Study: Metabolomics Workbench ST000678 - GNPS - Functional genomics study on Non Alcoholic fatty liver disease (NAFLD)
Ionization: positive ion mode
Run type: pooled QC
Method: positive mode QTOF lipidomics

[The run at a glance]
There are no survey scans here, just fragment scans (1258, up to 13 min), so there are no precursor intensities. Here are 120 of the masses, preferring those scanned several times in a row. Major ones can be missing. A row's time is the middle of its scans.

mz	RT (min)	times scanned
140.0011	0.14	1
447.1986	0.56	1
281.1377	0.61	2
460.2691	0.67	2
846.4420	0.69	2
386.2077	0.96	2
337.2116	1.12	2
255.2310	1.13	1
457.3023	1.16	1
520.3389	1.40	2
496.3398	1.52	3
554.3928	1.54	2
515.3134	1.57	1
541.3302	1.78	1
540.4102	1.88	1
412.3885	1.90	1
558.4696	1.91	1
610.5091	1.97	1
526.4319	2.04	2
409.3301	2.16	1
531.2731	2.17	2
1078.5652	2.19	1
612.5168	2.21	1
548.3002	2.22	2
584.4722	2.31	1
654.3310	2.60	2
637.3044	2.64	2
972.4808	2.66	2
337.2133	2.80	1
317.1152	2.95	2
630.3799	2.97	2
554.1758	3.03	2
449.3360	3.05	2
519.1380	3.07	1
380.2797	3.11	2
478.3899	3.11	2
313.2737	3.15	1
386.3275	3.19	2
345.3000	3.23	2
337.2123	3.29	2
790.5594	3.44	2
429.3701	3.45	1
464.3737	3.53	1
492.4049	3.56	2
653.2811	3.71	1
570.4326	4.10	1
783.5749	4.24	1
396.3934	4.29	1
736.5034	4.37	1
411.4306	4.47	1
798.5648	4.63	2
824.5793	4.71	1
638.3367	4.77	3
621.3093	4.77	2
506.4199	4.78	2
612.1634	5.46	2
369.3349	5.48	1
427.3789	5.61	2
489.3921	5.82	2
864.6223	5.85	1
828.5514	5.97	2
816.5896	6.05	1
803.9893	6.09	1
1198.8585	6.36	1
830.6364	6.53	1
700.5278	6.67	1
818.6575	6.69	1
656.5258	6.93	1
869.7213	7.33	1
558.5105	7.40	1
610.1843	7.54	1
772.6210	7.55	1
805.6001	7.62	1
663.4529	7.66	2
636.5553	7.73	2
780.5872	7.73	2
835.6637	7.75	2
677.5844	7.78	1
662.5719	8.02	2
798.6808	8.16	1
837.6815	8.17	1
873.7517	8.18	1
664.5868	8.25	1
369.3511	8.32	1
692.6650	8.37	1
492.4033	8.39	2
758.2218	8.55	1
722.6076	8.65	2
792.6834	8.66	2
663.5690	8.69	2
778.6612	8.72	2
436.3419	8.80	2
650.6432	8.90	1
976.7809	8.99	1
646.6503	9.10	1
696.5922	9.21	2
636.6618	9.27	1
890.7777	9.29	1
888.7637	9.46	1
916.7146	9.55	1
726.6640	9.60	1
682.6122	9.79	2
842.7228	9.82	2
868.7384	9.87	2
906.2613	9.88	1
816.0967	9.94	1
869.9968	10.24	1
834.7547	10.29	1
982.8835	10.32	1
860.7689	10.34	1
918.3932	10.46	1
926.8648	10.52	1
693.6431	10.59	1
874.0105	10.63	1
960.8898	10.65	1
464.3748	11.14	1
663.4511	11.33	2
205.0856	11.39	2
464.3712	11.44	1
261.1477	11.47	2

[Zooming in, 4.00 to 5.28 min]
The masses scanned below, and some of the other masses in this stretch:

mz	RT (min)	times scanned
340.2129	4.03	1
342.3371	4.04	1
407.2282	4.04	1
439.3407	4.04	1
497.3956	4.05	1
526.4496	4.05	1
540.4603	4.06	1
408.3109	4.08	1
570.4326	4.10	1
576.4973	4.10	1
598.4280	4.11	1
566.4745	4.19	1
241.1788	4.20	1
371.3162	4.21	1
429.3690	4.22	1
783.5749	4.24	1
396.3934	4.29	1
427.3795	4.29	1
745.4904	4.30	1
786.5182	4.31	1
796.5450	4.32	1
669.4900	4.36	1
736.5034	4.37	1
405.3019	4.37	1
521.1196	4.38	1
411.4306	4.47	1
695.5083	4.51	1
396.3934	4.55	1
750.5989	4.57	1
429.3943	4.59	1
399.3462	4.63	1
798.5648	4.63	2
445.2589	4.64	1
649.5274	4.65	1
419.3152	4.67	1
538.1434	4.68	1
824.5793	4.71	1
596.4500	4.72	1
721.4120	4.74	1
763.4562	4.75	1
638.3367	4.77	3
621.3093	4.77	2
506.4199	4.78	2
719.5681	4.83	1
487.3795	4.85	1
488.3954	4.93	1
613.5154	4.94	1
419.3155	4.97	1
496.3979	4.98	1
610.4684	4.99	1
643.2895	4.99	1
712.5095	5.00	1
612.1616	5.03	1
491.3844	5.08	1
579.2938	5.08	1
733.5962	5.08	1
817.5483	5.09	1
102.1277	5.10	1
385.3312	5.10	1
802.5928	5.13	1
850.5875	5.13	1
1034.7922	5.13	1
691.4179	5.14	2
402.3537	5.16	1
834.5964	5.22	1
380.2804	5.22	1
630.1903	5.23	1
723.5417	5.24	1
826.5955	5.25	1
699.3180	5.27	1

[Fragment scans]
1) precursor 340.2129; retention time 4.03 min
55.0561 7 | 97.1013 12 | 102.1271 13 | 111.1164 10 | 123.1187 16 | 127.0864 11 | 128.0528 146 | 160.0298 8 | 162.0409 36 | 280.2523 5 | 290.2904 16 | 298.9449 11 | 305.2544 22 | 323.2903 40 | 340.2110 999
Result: By mass alone: 111.1164 C8H15+, 102.1271 C6H16N+, 97.1013 C7H13+.

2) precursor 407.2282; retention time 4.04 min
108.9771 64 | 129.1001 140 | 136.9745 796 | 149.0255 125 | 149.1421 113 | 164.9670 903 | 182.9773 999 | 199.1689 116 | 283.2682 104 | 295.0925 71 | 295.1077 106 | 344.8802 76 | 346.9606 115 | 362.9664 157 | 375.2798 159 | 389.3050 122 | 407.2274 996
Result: Composition C20H39O4S2+; not identified further. This ion alone may not settle the call.

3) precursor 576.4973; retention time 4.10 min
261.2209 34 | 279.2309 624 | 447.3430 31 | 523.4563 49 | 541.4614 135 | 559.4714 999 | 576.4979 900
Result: Assigned ions: 559.4714 C36H63O4+, 541.4614 C36H61O3+, 279.2309 C18H31O2+. C36H66NO4+; most likely C36H62O4 as [M+NH4]+. No structure assigned. Class: Fatty Acyls.

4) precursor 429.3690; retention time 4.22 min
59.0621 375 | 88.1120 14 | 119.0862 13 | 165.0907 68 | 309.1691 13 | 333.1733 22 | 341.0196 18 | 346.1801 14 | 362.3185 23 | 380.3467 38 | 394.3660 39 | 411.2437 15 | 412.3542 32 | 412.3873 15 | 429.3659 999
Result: Composition C24H49N2O4+; not identified further. This ion alone may not settle the call.

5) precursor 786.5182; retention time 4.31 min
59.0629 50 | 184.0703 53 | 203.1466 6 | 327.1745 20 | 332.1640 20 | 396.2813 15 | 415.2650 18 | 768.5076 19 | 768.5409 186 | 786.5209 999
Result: Tentative composition C46H68N5O6+. This ion alone may not settle the call.

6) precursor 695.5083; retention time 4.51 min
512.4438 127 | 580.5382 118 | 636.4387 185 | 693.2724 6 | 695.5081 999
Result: [M+Na]+ of SM 32:2;O2, C37H73N2O6P.

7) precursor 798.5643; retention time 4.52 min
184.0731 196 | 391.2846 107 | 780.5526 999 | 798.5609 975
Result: Fragment formulas: 780.5526 C44H79NO8P+, 391.2846 C24H39O4+, 184.0731 C5H15NO4P+. C44H81NO9P+; most likely C44H80NO9P as [M+H]+. No structure assigned. Class: Glycerophospholipids.

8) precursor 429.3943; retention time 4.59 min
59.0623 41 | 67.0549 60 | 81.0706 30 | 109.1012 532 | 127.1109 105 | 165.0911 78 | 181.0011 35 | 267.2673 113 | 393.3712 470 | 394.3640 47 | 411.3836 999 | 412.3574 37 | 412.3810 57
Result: Fragment formulas: 411.3836 C26H51O3+, 393.3712 C26H49O2+, 267.2673 C18H35O+, 127.1109 C8H15O+, 109.1012 C8H13+, 67.0549 C5H7+. C26H53O4+; most likely C26H52O4 as [M+H]+. No structure assigned. Class: Fatty Acyls.

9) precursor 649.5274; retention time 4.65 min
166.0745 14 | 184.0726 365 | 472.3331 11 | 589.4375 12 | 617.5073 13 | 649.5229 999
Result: Fragments are those of a sphingomyelin. Mass fits SM 30:0;O2, C35H73N2O6P, as [M+H]+. Only the total of carbons and double bonds is known.

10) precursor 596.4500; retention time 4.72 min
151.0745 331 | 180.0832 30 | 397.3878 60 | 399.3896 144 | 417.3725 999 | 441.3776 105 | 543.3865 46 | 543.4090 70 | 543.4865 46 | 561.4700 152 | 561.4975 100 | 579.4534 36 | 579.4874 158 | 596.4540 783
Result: Candidate ion formulas, none certain: C38H62NO2S+, score 0.51. The first would be C38H61NO2S as [M+H]+. Under C38H62NO2S+: assigned ions: 441.3776 C27H53O2S+, 417.3725 C28H49O2+, 397.3878 C26H53S+, 151.0745 C9H11O2+.

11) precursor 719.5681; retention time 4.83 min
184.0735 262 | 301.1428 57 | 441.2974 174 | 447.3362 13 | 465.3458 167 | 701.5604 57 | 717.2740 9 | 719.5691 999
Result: C39H80N2O7P+; most likely C39H79N2O7P as [M+H]+. No structure assigned. A better scan would help confirm this.

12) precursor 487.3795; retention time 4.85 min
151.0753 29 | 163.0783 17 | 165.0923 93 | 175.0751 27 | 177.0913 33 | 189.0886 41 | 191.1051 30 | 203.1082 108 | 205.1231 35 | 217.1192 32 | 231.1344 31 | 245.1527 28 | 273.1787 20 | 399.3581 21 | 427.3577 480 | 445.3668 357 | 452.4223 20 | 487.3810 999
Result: Assigned ions: 445.3668 C29H49O3+, 427.3577 C29H47O2+, 205.1231 C13H17O2+, 177.0913 C11H13O2+. Composition C31H51O4+; not identified further. Class: Prenol lipids.

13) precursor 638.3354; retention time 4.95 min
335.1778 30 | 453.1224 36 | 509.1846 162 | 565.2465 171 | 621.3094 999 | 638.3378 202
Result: Fragments: 621.3094 C33H51O7P2+, 565.2465 C29H43O7P2+, 509.1846 C25H35O7P2+. Tentative composition C33H54NO7P2+.
Possible structures for C33H50O7P2 [M+NH4]+ (probability):
CC(C)(C)c1ccc(OP2OCC3(CO2)COP(=O)(Oc2ccc(C(C)(C)C)cc2C(C)(C)C)OC3)c(C(C)(C)C)c1 (0.39)
none of these (0.61)

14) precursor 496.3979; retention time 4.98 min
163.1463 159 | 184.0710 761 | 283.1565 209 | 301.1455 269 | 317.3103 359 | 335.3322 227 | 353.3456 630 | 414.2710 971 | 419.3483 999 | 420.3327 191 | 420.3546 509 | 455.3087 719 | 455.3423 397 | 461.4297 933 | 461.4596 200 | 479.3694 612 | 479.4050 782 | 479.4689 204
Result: Precursor loses NH3 to 479.3694.

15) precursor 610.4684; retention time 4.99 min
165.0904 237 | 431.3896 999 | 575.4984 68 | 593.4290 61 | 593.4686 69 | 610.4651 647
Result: Assigned ions: 431.3896 C29H51O2+, 165.0904 C10H13O2+. [M+NH4]+ of C35H60O7; a weak lead is Cc1c(C)c2c(c(C)c1OC1OC(CO)C(O)C(O)C1O)CCC(C)(CCCC(C)CCCC(C)CCCC(C)C)O2 or something close to it. Class: Prenol lipids.

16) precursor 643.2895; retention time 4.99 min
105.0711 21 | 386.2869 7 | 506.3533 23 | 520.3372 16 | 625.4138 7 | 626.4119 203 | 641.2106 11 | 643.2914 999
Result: Tentative composition C33H50NaO7P2+. This ion alone may not settle the call.

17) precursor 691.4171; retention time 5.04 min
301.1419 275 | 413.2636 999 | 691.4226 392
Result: Tentative composition C40H60NaO8+.

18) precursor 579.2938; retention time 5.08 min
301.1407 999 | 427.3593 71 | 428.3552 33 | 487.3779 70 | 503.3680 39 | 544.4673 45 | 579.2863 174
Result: Tentative composition C32H44NaO8+. A better scan would help confirm this.

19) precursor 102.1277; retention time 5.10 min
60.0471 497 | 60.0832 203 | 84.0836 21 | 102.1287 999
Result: Tentative composition C6H16N+.

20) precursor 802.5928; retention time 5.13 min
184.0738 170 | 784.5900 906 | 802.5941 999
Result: Tentative composition C44H85NO9P+. A better scan would help confirm this.

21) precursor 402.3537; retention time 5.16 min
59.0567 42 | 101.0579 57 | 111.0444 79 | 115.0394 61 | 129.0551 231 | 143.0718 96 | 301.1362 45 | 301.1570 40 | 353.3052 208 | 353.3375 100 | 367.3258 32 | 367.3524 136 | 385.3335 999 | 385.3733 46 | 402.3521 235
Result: By mass alone: 129.0551 C6H9O3+, 115.0394 C5H7O3+, 111.0444 C6H7O2+.

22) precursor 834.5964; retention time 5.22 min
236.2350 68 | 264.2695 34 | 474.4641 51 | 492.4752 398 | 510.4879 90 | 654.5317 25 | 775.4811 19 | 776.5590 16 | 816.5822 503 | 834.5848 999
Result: Fragments: 816.5822 C44H82NO12+, 492.4752 C32H62NO2+. A weak lead: Hex2Cer 32:1;O2, C44H83NO13, [M+H]+.

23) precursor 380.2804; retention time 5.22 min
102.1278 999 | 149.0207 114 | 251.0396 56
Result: Candidate ion formulas, none certain: C22H38NO4+, score 0.20. By mass alone: 102.1278 C6H16N+.

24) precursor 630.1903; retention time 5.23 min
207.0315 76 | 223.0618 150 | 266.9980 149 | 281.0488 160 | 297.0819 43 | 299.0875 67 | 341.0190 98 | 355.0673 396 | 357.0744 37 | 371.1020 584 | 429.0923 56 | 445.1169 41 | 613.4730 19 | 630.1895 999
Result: Candidate ion formulas, none certain: C27H33N3NaO13+, score 0.19.

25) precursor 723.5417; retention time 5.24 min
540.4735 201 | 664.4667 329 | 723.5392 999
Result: A weak lead: SM 34:2;O2, C39H77N2O6P, [M+Na]+.

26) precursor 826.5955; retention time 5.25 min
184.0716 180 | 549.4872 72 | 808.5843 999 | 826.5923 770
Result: Fragment formulas: 808.5843 C46H83NO8P+, 549.4872 C35H65O4+. C46H85NO9P+; most likely C46H84NO9P as [M+H]+. No structure assigned.

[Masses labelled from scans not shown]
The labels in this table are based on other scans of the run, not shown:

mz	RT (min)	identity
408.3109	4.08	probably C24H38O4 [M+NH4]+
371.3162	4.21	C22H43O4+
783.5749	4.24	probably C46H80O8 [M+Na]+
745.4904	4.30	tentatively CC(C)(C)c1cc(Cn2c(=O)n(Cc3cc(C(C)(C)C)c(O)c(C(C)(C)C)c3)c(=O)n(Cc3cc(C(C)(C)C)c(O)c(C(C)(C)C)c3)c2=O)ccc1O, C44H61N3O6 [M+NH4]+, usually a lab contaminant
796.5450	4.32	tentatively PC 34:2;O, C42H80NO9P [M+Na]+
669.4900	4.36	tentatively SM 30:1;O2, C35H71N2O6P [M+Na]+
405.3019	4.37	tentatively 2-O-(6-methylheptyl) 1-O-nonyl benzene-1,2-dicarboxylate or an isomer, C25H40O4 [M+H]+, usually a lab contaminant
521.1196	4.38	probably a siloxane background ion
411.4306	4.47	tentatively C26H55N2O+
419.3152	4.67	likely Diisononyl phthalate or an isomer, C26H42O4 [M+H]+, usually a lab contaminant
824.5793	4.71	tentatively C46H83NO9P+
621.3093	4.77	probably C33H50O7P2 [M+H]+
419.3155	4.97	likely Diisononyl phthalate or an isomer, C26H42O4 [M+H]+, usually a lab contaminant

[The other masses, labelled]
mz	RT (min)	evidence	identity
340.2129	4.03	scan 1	unassigned
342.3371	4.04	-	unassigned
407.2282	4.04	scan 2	probably C20H39O4S2+
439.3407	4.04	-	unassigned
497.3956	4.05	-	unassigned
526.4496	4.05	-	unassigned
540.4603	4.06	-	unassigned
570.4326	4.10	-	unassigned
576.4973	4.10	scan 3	probably C36H62O4 [M+NH4]+
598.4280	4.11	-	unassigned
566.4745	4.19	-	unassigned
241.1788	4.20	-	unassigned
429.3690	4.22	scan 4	probably C24H49N2O4+
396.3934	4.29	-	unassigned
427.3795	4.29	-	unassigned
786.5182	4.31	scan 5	tentatively C46H68N5O6+
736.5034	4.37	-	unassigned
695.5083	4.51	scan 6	SM 32:2;O2, C37H73N2O6P [M+Na]+
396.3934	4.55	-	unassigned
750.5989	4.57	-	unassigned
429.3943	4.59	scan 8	probably C26H52O4 [M+H]+
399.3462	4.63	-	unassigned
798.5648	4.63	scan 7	probably C44H80NO9P [M+H]+
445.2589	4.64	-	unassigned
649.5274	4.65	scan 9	SM 30:0;O2, C35H73N2O6P [M+H]+
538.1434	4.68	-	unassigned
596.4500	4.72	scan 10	unassigned
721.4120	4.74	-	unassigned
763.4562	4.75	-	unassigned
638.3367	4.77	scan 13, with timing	probably [M+NH4]+ of the molecule that gives 621.3093 (C33H50O7P2)
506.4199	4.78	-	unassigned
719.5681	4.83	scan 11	probably C39H79N2O7P [M+H]+
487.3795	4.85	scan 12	C31H51O4+
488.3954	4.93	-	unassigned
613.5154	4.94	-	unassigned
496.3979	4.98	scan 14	unassigned
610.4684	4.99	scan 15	tentatively Cc1c(C)c2c(c(C)c1OC1OC(CO)C(O)C(O)C1O)CCC(C)(CCCC(C)CCCC(C)CCCC(C)C)O2 or an isomer, C35H60O7 [M+NH4]+
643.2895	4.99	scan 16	tentatively C33H50NaO7P2+
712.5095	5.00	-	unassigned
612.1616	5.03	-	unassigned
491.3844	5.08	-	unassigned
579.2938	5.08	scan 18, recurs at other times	tentatively C32H44NaO8+ (perhaps background, or a peak's tail)
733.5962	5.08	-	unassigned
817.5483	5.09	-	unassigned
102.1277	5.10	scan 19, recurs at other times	tentatively C6H16N+ (perhaps background, or a peak's tail)
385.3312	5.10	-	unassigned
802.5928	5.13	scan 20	tentatively C44H85NO9P+
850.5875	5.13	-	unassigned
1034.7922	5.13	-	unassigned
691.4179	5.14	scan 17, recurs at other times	tentatively C40H60NaO8+ (perhaps background, or a peak's tail)
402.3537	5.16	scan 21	unassigned
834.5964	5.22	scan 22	tentatively Hex2Cer 32:1;O2, C44H83NO13 [M+H]+
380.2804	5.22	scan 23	unassigned
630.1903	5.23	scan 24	unassigned
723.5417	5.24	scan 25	tentatively SM 34:2;O2, C39H77N2O6P [M+Na]+
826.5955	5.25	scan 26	probably C46H84NO9P [M+H]+
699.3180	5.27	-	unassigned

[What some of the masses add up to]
- At 4.77 min, 2 masses probably come from one molecule, C33H50O7P2: 621.3093 [M+H]+ and 638.3367 [M+NH4]+.